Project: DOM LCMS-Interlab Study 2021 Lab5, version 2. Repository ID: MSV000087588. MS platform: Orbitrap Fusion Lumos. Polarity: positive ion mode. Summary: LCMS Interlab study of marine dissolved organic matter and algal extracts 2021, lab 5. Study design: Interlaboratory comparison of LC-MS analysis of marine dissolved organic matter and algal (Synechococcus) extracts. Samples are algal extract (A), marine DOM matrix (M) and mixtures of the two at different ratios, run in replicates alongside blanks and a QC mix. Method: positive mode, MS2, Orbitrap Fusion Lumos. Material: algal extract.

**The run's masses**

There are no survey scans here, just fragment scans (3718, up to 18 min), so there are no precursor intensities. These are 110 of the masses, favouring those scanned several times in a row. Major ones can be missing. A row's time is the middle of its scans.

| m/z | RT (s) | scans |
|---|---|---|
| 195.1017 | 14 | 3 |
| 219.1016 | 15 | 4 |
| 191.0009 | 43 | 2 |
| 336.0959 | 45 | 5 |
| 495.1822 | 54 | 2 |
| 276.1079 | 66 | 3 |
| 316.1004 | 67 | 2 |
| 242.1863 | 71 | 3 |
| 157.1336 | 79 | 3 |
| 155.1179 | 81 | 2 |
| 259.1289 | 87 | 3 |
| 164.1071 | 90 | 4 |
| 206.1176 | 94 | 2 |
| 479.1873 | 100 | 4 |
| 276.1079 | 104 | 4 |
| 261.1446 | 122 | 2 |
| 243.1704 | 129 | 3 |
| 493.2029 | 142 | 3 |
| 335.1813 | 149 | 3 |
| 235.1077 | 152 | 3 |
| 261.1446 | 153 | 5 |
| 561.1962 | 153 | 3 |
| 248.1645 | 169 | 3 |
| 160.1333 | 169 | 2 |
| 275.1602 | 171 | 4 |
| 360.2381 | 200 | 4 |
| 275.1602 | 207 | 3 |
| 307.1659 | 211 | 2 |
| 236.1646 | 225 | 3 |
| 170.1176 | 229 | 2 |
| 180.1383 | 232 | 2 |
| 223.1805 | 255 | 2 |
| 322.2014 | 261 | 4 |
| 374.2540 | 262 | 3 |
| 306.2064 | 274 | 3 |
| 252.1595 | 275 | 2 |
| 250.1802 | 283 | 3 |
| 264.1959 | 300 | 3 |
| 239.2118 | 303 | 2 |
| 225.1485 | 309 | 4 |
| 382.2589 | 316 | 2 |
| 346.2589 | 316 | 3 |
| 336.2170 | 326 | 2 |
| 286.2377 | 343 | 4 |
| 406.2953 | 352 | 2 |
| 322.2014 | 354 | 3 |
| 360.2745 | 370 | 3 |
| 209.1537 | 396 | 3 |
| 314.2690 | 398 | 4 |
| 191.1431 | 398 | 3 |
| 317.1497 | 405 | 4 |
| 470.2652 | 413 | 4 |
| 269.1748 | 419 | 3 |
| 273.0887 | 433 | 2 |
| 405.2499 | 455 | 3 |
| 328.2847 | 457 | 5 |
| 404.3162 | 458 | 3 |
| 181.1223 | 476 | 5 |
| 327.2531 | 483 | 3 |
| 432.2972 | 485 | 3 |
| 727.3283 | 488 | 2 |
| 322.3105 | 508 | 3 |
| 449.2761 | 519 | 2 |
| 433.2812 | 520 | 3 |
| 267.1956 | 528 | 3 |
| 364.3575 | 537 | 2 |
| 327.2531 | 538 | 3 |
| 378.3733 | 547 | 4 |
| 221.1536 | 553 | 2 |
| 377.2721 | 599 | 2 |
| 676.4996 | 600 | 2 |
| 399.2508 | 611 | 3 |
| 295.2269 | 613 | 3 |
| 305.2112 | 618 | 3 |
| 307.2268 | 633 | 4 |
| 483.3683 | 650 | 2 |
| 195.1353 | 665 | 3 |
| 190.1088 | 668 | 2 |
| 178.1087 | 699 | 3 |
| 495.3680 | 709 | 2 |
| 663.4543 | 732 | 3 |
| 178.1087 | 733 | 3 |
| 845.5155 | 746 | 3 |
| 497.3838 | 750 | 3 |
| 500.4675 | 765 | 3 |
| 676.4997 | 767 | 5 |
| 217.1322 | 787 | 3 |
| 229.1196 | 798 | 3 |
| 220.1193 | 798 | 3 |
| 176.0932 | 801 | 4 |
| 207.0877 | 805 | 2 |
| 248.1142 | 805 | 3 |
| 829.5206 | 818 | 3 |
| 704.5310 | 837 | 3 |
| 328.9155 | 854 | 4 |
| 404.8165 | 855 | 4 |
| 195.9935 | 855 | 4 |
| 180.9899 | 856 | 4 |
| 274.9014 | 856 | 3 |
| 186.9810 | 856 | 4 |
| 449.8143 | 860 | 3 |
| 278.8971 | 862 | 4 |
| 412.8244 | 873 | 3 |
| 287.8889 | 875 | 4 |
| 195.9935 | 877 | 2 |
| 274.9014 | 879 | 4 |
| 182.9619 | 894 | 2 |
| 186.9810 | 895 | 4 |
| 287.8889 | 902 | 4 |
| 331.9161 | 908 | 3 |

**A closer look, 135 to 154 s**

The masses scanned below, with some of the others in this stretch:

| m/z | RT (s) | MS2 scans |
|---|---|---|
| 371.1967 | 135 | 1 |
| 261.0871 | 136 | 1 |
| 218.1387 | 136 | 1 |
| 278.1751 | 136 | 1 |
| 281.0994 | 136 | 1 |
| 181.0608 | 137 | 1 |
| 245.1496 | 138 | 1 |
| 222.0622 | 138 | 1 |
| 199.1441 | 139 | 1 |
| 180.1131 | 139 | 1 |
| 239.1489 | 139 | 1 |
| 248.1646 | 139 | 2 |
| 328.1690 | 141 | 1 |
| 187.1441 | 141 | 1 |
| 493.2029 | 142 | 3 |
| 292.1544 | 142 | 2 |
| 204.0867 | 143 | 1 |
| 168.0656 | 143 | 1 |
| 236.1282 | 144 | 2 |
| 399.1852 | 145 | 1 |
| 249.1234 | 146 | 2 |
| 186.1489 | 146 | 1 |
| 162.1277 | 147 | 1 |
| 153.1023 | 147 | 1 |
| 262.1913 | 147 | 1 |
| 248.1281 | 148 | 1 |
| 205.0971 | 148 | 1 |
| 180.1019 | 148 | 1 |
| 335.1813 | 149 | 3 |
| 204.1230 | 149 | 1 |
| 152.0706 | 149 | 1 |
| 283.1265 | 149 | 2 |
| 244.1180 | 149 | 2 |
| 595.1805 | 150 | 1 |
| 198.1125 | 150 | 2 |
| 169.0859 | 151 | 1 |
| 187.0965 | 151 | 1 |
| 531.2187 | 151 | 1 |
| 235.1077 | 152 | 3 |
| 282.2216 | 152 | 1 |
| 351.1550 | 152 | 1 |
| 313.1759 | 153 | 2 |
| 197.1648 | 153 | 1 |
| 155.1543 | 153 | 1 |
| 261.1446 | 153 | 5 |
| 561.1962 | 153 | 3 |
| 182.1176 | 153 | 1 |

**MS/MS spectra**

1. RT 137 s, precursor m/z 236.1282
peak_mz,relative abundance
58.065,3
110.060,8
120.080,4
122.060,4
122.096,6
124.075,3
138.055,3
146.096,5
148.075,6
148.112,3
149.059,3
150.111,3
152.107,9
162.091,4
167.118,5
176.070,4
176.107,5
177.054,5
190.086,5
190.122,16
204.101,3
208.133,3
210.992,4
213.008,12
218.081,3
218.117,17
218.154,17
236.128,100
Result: C13H18NO3+; most likely C13H17NO3 as [M+H]+. No structure assigned. Confidence 0.72.
Peaks:
236.128 = C13H18NO3+ (precursor)
218.117 = C13H16NO2+ (loss of H2O)
208.133 = C12H18NO2+ (loss of CO)
204.101 = C12H14NO2+ (loss of CH4O)
190.122 = C12H16NO+ (loss of CH2O2)
190.086 = C11H12NO2+ (loss of C2H6O)
177.054 = C10H9O3+ (loss of C3H9N)
176.107 = C11H14NO+ (loss of C2H4O2)
176.070 = C10H10NO2+ (loss of C3H8O)
162.091 = C10H12NO+ (loss of C3H6O2)
152.107 = C9H14NO+ (loss of C4H4O2)
149.059 = C9H9O2+ (loss of C4H9NO)
148.112 = C10H14N+ (loss of C3H4O3)
148.075 = C9H10NO+ (loss of C4H8O2)
146.096 = C10H12N+ (loss of C3H6O3)
138.055 = C7H8NO2+ (loss of C6H10O)
124.075 = C7H10NO+
122.096 = C8H12N+
122.060 = C7H8NO+
120.080 = C8H10N+
110.060 = C6H8NO+
58.065 = C3H8N+
Possible structures for C13H17NO3 [M+H]+ (probability):
Virosine B, O=C1C=C2CC3C(O)CC2(O1)C1CCCCN31: 0.08
CC1=CC2(CCCCN3C(=O)CCC32)OC1=O: 0.04
none of these: 0.88

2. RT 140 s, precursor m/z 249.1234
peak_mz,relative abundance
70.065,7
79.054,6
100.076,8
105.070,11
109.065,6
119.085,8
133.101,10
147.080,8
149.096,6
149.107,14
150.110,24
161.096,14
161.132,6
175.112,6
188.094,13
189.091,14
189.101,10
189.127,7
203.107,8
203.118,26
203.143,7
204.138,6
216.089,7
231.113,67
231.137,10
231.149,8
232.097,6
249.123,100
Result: The ion is C13H17N2O3+. Confidence 0.99.
Peaks:
249.123 = C13H17N2O3+ (precursor)
232.097 = C13H14NO3+ (loss of NH3)
231.113 = C13H15N2O2+ (loss of H2O)
203.118 = C12H15N2O+ (loss of CH2O2)
189.101 = C11H13N2O+ (loss of C2H4O2)
189.091 = C12H13O2+ (loss of CH4N2O)
188.094 = C11H12N2O+•
175.112 = C12H15O+ (loss of CH2N2O2)
161.132 = C12H17+ (loss of CN2O3)
161.096 = C11H13O+ (loss of C2H4N2O2)
149.107 = C9H13N2+
149.096 = C10H13O+
147.080 = C10H11O+
133.101 = C10H13+
119.085 = C9H11+
109.065 = C7H9O+
105.070 = C8H9+
100.076 = C5H10NO+
79.054 = C6H7+
70.065 = C4H8N+

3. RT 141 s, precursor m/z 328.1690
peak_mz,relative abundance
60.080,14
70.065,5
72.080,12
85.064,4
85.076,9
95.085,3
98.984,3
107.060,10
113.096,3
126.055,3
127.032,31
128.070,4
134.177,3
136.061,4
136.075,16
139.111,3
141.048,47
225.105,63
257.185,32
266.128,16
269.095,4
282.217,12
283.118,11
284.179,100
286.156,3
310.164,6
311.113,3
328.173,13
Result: Precursor loses CO2 to 284.179. Candidate ion formulas, none certain: C15H26N3O3S+, score 0.64. Top candidate: [M+H]+ of C15H25N3O3S. If C15H26N3O3S+: fragment formulas: 284.179 C14H26N3OS+, 257.185 C13H25N2O3+, 225.105 C11H17N2OS+, 141.048 C6H9N2S+, 136.075 C8H10NO+, 127.032 C5H7N2S+, 107.060 C6H7N2+, 85.076 C4H9N2+, 72.080 C4H10N+, 70.065 C4H8N+, 60.080 C3H10N+. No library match.

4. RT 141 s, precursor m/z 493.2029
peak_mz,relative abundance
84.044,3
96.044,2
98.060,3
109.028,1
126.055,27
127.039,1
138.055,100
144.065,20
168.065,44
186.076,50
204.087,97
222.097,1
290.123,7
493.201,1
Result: C20H33N2O12+; most likely C20H32N2O12 as [M+H]+. No structure assigned. Confidence 0.93.
Peaks:
493.201 = C20H33N2O12+ (precursor)
290.123 = C12H20NO7+
204.087 = C8H14NO5+
186.076 = C8H12NO4+
168.065 = C8H10NO3+
144.065 = C6H10NO3+
138.055 = C7H8NO2+
126.055 = C6H8NO2+

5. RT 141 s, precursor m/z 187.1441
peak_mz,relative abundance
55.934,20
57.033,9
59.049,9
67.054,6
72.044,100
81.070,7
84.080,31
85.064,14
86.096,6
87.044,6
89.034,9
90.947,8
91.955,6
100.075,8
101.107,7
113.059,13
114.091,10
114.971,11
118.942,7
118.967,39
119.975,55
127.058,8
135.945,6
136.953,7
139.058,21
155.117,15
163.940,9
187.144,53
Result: Best ion formula, uncertain: C9H19N2O2+. Confidence 0.74.
Peaks:
187.144 = C9H19N2O2+ (precursor)
155.117 = C8H15N2O+ (loss of CH4O)
114.091 = C6H12NO+ (loss of C3H7NO)
113.059 = C6H9O2+ (loss of C3H10N2)
101.107 = C5H13N2+ (loss of C4H6O2)
100.075 = C5H10NO+ (loss of C4H9NO)
89.034 = C2H5N2O2+ (loss of C7H14)
87.044 = C4H7O2+
86.096 = C5H12N+
85.064 = C5H9O+
84.080 = C5H10N+
81.070 = C6H9+
72.044 = C3H6NO+
67.054 = C5H7+
59.049 = C3H7O+
57.033 = C3H5O+

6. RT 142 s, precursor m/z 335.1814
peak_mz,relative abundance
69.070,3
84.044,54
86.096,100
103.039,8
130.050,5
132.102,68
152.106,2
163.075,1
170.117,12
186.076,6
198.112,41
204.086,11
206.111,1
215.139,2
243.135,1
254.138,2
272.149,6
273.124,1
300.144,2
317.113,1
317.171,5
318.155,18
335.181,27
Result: C14H27N2O7+; most likely C14H26N2O7 as [M+H]+. No structure assigned. Confidence 0.98. Class: Carboxylic acids and derivatives.
Peaks:
335.181 = C14H27N2O7+ (precursor)
318.155 = C14H24NO7+ (loss of NH3)
317.171 = C14H25N2O6+ (loss of H2O)
272.149 = C13H22NO5+ (loss of CH5NO2)
204.086 = C8H14NO5+
198.112 = C10H16NO3+
186.076 = C8H12NO4+
170.117 = C9H16NO2+
132.102 = C6H14NO2+
130.050 = C5H8NO3+
103.039 = C4H7O3+
86.096 = C5H12N+
84.044 = C4H6NO+
Possible structures for C14H26N2O7 [M+H]+ (probability):
CCC(C)C(NC(=O)CCC(N)C(=O)OCC(O)CO)C(=O)O (in silico): 0.07
CC(C)CC(NC(=O)CCC(N)C(=O)OCC(O)CO)C(=O)O (in silico): 0.05
none of these: 0.88

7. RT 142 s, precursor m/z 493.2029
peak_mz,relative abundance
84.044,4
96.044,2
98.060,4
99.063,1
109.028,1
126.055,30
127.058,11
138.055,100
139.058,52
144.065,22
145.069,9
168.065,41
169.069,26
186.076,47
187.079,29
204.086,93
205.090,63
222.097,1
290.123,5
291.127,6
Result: C20H33N2O12+; most likely C20H32N2O12 as [M+H]+. No structure assigned. Confidence 0.77. Class: Organooxygen compounds.
Peaks:
290.123 = C12H20NO7+
204.086 = C8H14NO5+
186.076 = C8H12NO4+
168.065 = C8H10NO3+
144.065 = C6H10NO3+
138.055 = C7H8NO2+
126.055 = C6H8NO2+

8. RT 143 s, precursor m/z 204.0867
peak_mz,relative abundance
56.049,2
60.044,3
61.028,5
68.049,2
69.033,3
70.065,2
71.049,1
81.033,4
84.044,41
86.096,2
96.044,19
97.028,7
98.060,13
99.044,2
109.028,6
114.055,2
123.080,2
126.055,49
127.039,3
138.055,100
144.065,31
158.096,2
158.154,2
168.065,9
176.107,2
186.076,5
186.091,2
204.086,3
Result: The ion is C8H14NO5+. Confidence 1.00. Class: Organooxygen compounds.
Peaks:
204.086 = C8H14NO5+ (precursor)
186.076 = C8H12NO4+ (loss of H2O)
168.065 = C8H10NO3+ (loss of 2 H2O)
144.065 = C6H10NO3+ (loss of C2H4O2)
138.055 = C7H8NO2+
126.055 = C6H8NO2+ (loss of C2H6O3)
109.028 = C6H5O2+
98.060 = C5H8NO+
97.028 = C5H5O2+
96.044 = C5H6NO+
84.044 = C4H6NO+
81.033 = C5H5O+
61.028 = C2H5O2+

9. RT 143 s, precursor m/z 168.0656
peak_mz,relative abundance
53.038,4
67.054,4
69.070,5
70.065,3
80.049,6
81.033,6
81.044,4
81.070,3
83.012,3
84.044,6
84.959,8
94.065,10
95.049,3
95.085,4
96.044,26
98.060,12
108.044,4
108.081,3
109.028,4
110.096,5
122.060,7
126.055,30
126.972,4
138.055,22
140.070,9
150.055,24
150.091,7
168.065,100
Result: The ion is C8H10NO3+. May be an in-source fragment. Confidence 0.99.
Peaks:
168.065 = C8H10NO3+ (precursor)
150.055 = C8H8NO2+ (loss of H2O)
140.070 = C7H10NO2+ (loss of CO)
138.055 = C7H8NO2+ (loss of CH2O)
126.055 = C6H8NO2+ (loss of C2H2O)
122.060 = C7H8NO+ (loss of CH2O2)
109.028 = C6H5O2+ (loss of C2H5NO)
108.044 = C6H6NO+ (loss of C2H4O2)
98.060 = C5H8NO+ (loss of C3H2O2)
96.044 = C5H6NO+ (loss of C3H4O2)
95.049 = C6H7O+ (loss of C2H3NO2)
94.065 = C6H8N+ (loss of C2H2O3)
84.044 = C4H6NO+ (loss of C4H4O2)
83.012 = C4H3O2+ (loss of C4H7NO)
81.070 = C6H9+ (loss of C2HNO3)
81.033 = C5H5O+ (loss of C3H5NO2)
80.049 = C5H6N+ (loss of C3H4O3)
70.065 = C4H8N+ (loss of C4H2O3)
69.070 = C5H9+ (loss of C3HNO3)
67.054 = C5H7+
53.038 = C4H5+

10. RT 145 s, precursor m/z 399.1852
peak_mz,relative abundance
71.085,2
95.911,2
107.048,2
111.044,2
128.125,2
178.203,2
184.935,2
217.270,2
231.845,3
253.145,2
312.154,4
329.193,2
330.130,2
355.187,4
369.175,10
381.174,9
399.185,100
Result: Precursor loses H2O to 381.174. Low-mass fragments fit 111.044 C6H7O2+, 71.085 C5H11+. No confident formula. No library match.

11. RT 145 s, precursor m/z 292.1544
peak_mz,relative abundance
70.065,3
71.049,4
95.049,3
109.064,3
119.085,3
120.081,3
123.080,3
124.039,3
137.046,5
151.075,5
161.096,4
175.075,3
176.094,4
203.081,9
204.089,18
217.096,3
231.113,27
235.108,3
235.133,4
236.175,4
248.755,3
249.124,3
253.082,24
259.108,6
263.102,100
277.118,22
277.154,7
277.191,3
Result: Best ion formula, uncertain: C16H22NO4+. A better scan would help confirm this. Much of the strong signal is not assigned to this ion.

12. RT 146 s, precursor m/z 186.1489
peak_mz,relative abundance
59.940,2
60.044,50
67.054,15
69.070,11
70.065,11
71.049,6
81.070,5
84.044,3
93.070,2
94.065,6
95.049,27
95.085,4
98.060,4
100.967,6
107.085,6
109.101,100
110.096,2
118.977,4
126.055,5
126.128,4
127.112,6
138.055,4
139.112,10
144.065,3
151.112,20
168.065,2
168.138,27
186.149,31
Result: The ion is C10H20NO2+. Confidence 1.00.
Peaks:
186.149 = C10H20NO2+ (precursor)
168.138 = C10H18NO+ (loss of H2O)
151.112 = C10H15O+ (loss of H2O + NH3)
139.112 = C9H15O+ (loss of CH5NO)
127.112 = C8H15O+ (loss of C2H5NO)
126.128 = C8H16N+ (loss of C2H4O2)
109.101 = C8H13+ (loss of C2H7NO2)
107.085 = C8H11+
95.049 = C6H7O+
94.065 = C6H8N+
81.070 = C6H9+
71.049 = C4H7O+
70.065 = C4H8N+
69.070 = C5H9+
67.054 = C5H7+
60.044 = C2H6NO+

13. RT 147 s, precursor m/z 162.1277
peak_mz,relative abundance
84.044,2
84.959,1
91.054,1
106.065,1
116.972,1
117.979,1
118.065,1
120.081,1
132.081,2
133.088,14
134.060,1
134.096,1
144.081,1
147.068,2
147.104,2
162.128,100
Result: The ion is C11H16N+. Confidence 0.99.
Peaks:
162.128 = C11H16N+ (precursor)
147.104 = C10H13N+•
134.096 = C9H12N+ (loss of C2H4)
132.081 = C9H10N+ (loss of C2H6)
118.065 = C8H8N+ (loss of C3H8)
106.065 = C7H8N+ (loss of C4H8)
91.054 = C7H7+ (loss of C4H9N)

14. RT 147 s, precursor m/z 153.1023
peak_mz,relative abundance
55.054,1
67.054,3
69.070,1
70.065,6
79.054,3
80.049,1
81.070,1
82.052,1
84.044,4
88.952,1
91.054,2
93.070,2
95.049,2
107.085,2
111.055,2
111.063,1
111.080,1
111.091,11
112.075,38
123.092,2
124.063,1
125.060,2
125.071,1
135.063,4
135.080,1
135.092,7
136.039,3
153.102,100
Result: The ion is C8H13N2O+. Confidence 0.99.
Peaks:
153.102 = C8H13N2O+ (precursor)
135.092 = C8H11N2+ (loss of H2O)
123.092 = C7H11N2+ (loss of CH2O)
112.075 = C6H10NO+ (loss of C2H3N)
111.091 = C6H11N2+ (loss of C2H2O)
95.049 = C6H7O+ (loss of C2H6N2)
93.070 = C7H9+ (loss of CH4N2O)
91.054 = C7H7+ (loss of CH6N2O)
84.044 = C4H6NO+ (loss of C4H7N)
79.054 = C6H7+ (loss of C2H6N2O)
70.065 = C4H8N+ (loss of C4H5NO)
67.054 = C5H7+ (loss of C3H6N2O)

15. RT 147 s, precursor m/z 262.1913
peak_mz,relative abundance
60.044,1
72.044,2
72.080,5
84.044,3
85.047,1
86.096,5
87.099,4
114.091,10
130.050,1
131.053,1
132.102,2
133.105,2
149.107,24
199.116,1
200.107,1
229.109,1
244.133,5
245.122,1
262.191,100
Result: Best ion formula, uncertain: C15H24N3O+. Confidence 0.51.
Peaks:
262.191 = C15H24N3O+ (precursor)
149.107 = C9H13N2+
114.091 = C6H12NO+
86.096 = C5H12N+
84.044 = C4H6NO+
72.080 = C4H10N+
72.044 = C3H6NO+

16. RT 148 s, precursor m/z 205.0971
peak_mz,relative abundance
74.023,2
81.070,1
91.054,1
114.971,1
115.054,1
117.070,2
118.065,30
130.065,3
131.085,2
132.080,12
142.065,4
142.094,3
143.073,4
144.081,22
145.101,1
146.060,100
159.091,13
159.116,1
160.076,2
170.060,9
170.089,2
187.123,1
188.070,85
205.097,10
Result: Putatively Tryptophan (C11H12N2O2, [M+H]+): NC(Cc1c[nH]c2ccccc12)C(=O)O.
Peaks:
205.097 = C11H13N2O2+ (precursor)
188.070 = C11H10NO2+ (loss of NH3)
170.060 = C11H8NO+ (loss of H2O + NH3)
160.076 = C10H10NO+ (loss of CH3NO)
159.091 = C10H11N2+ tryptophan immonium
146.060 = C9H8NO+ (loss of C2H5NO)
144.081 = C10H10N+ (loss of CH3NO2)
142.065 = C10H8N+ (loss of CH5NO2)
132.080 = C9H10N+ (*Cc1c[nH]c2ccccc12)
130.065 = C9H8N+ indolylmethyl (quinolinium)
118.065 = C8H8N+ (*c1c[nH]c2ccccc12)
117.070 = C9H9+ (loss of C2H4N2O2)
115.054 = C9H7+ (loss of C2H6N2O2)
91.054 = C7H7+
74.023 = C2H4NO2+

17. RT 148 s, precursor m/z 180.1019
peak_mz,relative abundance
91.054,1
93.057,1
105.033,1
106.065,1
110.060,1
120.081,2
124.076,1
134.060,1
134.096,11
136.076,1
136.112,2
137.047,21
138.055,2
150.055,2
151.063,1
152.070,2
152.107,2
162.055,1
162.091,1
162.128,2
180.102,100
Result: C10H14NO2+; most likely C10H13NO2 as [M+H]+. No structure assigned. Confidence 0.98. Class: Pyridines and derivatives.
Peaks:
180.102 = C10H14NO2+ (precursor)
162.091 = C10H12NO+ (loss of H2O)
152.107 = C9H14NO+ (loss of CO)
152.070 = C8H10NO2+ (loss of C2H4)
150.055 = C8H8NO2+ (loss of C2H6)
138.055 = C7H8NO2+ (loss of C3H6)
137.047 = C7H7NO2+•
136.112 = C9H14N+ (loss of CO2)
134.096 = C9H12N+ (loss of CH2O2)
134.060 = C8H8NO+ (loss of C2H6O)
120.081 = C8H10N+ (loss of C2H4O2)
106.065 = C7H8N+ (loss of C3H6O2)
105.033 = C7H5O+ (loss of C3H9NO)

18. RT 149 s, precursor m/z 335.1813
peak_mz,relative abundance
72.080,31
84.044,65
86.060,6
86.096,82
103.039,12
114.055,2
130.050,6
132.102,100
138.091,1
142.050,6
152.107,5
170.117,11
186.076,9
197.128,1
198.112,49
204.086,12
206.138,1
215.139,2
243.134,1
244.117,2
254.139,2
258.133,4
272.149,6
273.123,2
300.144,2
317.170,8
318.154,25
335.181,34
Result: C14H27N2O7+; most likely C14H26N2O7 as [M+H]+. No structure assigned. Confidence 0.97. Class: Carboxylic acids and derivatives.
Peaks:
335.181 = C14H27N2O7+ (precursor)
318.154 = C14H24NO7+ (loss of NH3)
317.170 = C14H25N2O6+ (loss of H2O)
272.149 = C13H22NO5+ (loss of CH5NO2)
258.133 = C12H20NO5+ (loss of C2H7NO2)
204.086 = C8H14NO5+
198.112 = C10H16NO3+
186.076 = C8H12NO4+
170.117 = C9H16NO2+
152.107 = C9H14NO+
142.050 = C6H8NO3+
132.102 = C6H14NO2+
130.050 = C5H8NO3+
103.039 = C4H7O3+
86.096 = C5H12N+
86.060 = C4H8NO+
84.044 = C4H6NO+
72.080 = C4H10N+
Possible structures for C14H26N2O7 [M+H]+ (probability):
CCC(C)C(NC(=O)CCC(N)C(=O)OCC(O)CO)C(=O)O (in silico): 0.07
CC(C)CC(NC(=O)CCC(N)C(=O)OCC(O)CO)C(=O)O (in silico): 0.05
none of these: 0.88

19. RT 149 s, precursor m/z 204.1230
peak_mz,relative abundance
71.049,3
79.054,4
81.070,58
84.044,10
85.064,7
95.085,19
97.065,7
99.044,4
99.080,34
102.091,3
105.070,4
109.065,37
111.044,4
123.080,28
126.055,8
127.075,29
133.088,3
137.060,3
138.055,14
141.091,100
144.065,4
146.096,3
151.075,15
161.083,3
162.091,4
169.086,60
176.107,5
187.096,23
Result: The ion is C9H18NO4+. Confidence 1.00.
Peaks:
187.096 = C9H15O4+ (loss of NH3)
169.086 = C9H13O3+ (loss of H2O + NH3)
151.075 = C9H11O2+ (loss of 2 H2O + NH3)
141.091 = C8H13O2+ (loss of CH5NO2)
127.075 = C7H11O2+ (loss of C2H7NO2)
123.080 = C8H11O+
111.044 = C6H7O2+
109.065 = C7H9O+
105.070 = C8H9+
99.080 = C6H11O+
97.065 = C6H9O+
95.085 = C7H11+
85.064 = C5H9O+
81.070 = C6H9+
79.054 = C6H7+

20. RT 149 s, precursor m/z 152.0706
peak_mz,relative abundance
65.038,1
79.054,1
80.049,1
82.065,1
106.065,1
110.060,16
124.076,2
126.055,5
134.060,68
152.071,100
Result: The ion is C8H10NO2+. Confidence 1.00.
Peaks:
152.071 = C8H10NO2+ (precursor)
134.060 = C8H8NO+ (loss of H2O)
126.055 = C6H8NO2+ (loss of C2H2)
110.060 = C6H8NO+ (loss of C2H2O)

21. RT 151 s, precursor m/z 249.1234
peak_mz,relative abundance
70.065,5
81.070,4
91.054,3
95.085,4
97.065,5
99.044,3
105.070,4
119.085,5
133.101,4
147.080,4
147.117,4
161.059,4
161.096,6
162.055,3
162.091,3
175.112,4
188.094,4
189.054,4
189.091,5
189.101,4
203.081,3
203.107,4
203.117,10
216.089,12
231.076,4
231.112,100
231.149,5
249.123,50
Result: The ion is C13H17N2O3+. Confidence 1.00.
Peaks:
249.123 = C13H17N2O3+ (precursor)
231.112 = C13H15N2O2+ (loss of H2O)
216.089 = C12H12N2O2+•
203.117 = C12H15N2O+ (loss of CH2O2)
189.091 = C12H13O2+ (loss of CH4N2O)
175.112 = C12H15O+ (loss of CH2N2O2)
161.096 = C11H13O+ (loss of C2H4N2O2)
147.117 = C11H15+
147.080 = C10H11O+
119.085 = C9H11+
97.065 = C6H9O+
70.065 = C4H8N+
Possible structures for C13H16N2O3 [M+H]+ (probability):
CC1=C(N2CC2)C(=O)C(CCO)=C(N2CC2)C1=O: 0.07
Cc1c(CO)c2c(n1C)C(=O)C=C(N(C)C)C2=O: 0.07
none of these: 0.86

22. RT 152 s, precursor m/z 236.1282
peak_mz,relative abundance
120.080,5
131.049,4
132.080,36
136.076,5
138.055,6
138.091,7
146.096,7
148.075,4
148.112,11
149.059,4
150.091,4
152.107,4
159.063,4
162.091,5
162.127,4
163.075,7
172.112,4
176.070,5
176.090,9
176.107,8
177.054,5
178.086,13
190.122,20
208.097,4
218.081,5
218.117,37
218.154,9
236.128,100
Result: C13H18NO3+; most likely C13H17NO3 as [M+H]+. No structure assigned. Confidence 0.72.
Peaks:
236.128 = C13H18NO3+ (precursor)
218.117 = C13H16NO2+ (loss of H2O)
208.097 = C11H14NO3+ (loss of C2H4)
190.122 = C12H16NO+ (loss of CH2O2)
178.086 = C10H12NO2+ (loss of C3H6O)
177.054 = C10H9O3+ (loss of C3H9N)
176.107 = C11H14NO+ (loss of C2H4O2)
176.070 = C10H10NO2+ (loss of C3H8O)
172.112 = C12H14N+ (loss of CH2O2 + H2O)
163.075 = C10H11O2+ (loss of C3H7NO)
162.127 = C11H16N+ (loss of C2H2O3)
162.091 = C10H12NO+ (loss of C3H6O2)
152.107 = C9H14NO+ (loss of C4H4O2)
150.091 = C9H12NO+ (loss of C4H6O2)
149.059 = C9H9O2+ (loss of C4H9NO)
148.112 = C10H14N+ (loss of C3H4O3)
148.075 = C9H10NO+ (loss of C4H8O2)
146.096 = C10H12N+ (loss of C3H6O3)
138.091 = C8H12NO+ (loss of C5H6O2)
138.055 = C7H8NO2+ (loss of C6H10O)
136.076 = C8H10NO+
132.080 = C9H10N+
131.049 = C9H7O+
120.080 = C8H10N+

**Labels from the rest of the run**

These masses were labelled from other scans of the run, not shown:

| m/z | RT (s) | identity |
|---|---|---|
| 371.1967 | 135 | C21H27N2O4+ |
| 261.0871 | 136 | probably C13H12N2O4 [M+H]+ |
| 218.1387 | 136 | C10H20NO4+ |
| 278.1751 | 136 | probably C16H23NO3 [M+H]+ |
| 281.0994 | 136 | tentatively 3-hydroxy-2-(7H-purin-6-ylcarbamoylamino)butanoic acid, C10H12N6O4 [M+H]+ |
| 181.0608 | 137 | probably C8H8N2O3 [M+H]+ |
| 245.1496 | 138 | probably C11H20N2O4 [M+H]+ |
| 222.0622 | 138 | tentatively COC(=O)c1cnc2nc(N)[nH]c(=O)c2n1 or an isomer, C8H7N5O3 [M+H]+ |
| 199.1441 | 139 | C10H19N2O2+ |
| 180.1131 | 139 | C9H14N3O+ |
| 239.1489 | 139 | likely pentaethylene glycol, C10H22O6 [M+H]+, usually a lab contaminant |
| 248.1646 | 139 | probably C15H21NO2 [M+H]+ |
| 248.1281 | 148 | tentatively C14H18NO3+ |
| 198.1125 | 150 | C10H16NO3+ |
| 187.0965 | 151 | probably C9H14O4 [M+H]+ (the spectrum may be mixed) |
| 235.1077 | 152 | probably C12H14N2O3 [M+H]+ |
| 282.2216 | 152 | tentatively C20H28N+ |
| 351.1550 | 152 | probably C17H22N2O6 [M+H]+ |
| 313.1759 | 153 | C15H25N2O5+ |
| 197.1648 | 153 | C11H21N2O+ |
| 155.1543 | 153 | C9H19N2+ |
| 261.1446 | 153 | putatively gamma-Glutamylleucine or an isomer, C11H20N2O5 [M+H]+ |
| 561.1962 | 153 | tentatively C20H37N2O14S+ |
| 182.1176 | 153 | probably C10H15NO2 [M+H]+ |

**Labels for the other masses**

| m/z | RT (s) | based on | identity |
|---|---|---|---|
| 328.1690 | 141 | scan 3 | unknown |
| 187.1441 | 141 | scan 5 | tentatively C9H19N2O2+ |
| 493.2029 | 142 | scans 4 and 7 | probably C20H32N2O12 [M+H]+ |
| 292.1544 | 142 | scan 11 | tentatively C16H22NO4+ (the spectrum may be mixed) |
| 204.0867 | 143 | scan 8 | C8H14NO5+ |
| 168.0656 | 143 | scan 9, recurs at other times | C8H10NO3+ (perhaps background, or a peak's tail) |
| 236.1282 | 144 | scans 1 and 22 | probably C13H17NO3 [M+H]+ |
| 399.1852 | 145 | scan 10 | unknown |
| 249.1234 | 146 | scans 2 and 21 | C13H17N2O3+ |
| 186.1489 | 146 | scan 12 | C10H20NO2+ |
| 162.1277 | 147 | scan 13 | C11H16N+ |
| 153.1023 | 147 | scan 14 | C8H13N2O+ |
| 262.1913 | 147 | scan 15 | tentatively C15H24N3O+ |
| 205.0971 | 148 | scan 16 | putatively Tryptophan, C11H12N2O2 [M+H]+ |
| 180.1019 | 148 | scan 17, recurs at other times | probably C10H13NO2 [M+H]+ (perhaps background, or a peak's tail) |
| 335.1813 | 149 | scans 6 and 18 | probably C14H26N2O7 [M+H]+ |
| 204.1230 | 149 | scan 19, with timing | probably [M+NH4]+ of the molecule that gives 187.0965 (C9H14O4) |
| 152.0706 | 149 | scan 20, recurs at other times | C8H10NO2+ (perhaps background, or a peak's tail) |
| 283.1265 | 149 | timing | probably [M+Na]+ of the molecule that gives 261.1446 (putatively gamma-Glutamylleucine or an isomer) |
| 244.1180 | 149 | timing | probably [M+H-NH3]+ of the molecule that gives 261.1446 (putatively gamma-Glutamylleucine or an isomer) |
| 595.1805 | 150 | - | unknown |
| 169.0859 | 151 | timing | probably [M+H-H2O]+ of the molecule that gives 187.0965 (C9H14O4) |
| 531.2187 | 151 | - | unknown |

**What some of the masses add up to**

- At 151 s, 3 masses probably come from one molecule, C9H14O4: 187.0965 [M+H]+, 204.1230 [M+NH4]+ and 169.0859 [M+H-H2O]+.
- At 153 s, 3 masses probably come from one molecule, putatively gamma-Glutamylleucine or an isomer (C11H20N2O5): 261.1446 [M+H]+, 283.1265 [M+Na]+ and 244.1180 [M+H-NH3]+.